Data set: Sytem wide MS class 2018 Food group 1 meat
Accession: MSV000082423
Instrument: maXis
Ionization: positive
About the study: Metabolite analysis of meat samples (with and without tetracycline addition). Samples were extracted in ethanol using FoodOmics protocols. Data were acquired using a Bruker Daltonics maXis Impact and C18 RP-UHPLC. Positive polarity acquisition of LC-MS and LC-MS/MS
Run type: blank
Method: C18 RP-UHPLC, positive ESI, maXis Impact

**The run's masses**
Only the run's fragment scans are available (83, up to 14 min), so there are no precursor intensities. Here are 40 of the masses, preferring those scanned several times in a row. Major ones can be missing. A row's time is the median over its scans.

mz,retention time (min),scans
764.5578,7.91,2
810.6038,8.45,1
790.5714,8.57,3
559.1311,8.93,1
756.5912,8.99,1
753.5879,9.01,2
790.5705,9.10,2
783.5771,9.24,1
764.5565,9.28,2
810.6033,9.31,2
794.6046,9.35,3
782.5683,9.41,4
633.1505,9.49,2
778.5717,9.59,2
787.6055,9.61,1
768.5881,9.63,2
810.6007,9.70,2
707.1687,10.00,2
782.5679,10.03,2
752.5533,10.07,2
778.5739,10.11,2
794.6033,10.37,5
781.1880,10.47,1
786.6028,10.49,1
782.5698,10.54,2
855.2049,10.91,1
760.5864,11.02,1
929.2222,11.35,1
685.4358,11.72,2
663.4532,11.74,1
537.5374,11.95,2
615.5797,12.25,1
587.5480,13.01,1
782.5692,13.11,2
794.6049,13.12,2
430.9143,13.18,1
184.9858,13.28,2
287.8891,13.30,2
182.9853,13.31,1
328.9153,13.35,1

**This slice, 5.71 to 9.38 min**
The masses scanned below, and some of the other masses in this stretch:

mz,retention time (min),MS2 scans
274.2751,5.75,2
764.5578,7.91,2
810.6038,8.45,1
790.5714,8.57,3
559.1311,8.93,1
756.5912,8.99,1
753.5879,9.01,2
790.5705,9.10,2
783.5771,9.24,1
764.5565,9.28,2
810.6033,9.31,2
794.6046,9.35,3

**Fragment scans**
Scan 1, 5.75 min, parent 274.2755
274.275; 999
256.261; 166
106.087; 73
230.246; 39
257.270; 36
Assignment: Best ion formula, uncertain: C16H36NO2+.

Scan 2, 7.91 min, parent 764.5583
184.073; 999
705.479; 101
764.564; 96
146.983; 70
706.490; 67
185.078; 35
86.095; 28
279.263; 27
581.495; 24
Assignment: Best ion formula, uncertain: C42H80NNaO7P+.
Annotated peaks:
764.564 precursor
705.479 C39H71NaO7P+

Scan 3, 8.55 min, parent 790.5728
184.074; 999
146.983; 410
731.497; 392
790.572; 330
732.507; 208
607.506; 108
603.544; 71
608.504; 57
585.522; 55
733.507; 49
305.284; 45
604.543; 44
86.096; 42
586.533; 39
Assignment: Best ion formula, uncertain: C44H82NNaO7P+.
Annotated peaks:
790.572 precursor
732.507 C41H74NaO7P+•
731.497 C41H73NaO7P+
305.284 C21H37O+
146.983 C2H5NaO4P+
86.096 C5H12N+

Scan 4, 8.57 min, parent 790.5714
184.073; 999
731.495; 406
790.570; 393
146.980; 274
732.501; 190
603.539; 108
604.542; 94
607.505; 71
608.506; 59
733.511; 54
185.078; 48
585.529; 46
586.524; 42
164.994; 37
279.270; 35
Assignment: Best ion formula, uncertain: C44H82NNaO7P+.
Annotated peaks:
790.570 precursor
733.511 C41H75NaO7P+
731.495 C41H73NaO7P+
603.539 C42H69NO+•

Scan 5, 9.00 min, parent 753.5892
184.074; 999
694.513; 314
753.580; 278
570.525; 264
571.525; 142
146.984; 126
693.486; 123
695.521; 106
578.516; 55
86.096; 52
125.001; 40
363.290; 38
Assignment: Best ion formula, uncertain: C41H83N2NaO6P+.
Annotated peaks:
753.580 precursor
694.513 C38H74NNaO6P+
146.984 C4H4O4P+
86.096 C5H12N+

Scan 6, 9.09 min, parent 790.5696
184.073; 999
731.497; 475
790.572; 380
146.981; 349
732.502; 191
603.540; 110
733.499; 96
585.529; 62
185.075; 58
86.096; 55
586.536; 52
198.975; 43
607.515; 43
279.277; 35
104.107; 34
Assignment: Best ion formula, uncertain: C44H82NNaO7P+. Class: Glycerophospholipids.
Annotated peaks:
790.572 precursor
731.497 C41H73NaO7P+
603.540 C42H69NO+•
586.536 C42H68N+
146.981 C2H5NaO4P+
86.096 C5H12N+

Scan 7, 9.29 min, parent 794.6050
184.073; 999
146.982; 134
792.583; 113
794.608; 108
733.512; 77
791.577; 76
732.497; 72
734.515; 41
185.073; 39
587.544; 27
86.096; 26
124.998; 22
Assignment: Best ion formula, uncertain: C46H85NO7P+.
Annotated peaks:
794.608 precursor
184.073 C5H15NO4P+

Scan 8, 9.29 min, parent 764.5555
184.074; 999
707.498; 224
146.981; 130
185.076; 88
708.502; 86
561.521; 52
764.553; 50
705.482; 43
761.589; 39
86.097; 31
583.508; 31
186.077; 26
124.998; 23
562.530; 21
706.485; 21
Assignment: Best ion formula, uncertain: C42H80NNaO7P+.
Annotated peaks:
764.553 precursor
707.498 C39H73NaO7P+
705.482 C39H71NaO7P+
561.521 C35H70NaO3+
146.981 C2H5NaO4P+

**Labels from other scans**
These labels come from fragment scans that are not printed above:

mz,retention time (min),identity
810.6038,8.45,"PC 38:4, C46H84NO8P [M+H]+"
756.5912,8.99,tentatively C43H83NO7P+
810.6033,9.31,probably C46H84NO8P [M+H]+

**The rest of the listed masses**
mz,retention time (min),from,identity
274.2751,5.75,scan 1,tentatively C16H36NO2+
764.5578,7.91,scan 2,tentatively C42H80NNaO7P+
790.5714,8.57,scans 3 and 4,tentatively C44H82NNaO7P+
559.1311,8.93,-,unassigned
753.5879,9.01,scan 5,tentatively C41H83N2NaO6P+
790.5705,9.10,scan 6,tentatively C44H82NNaO7P+
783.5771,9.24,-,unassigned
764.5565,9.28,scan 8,tentatively C42H80NNaO7P+
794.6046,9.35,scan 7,tentatively C46H85NO7P+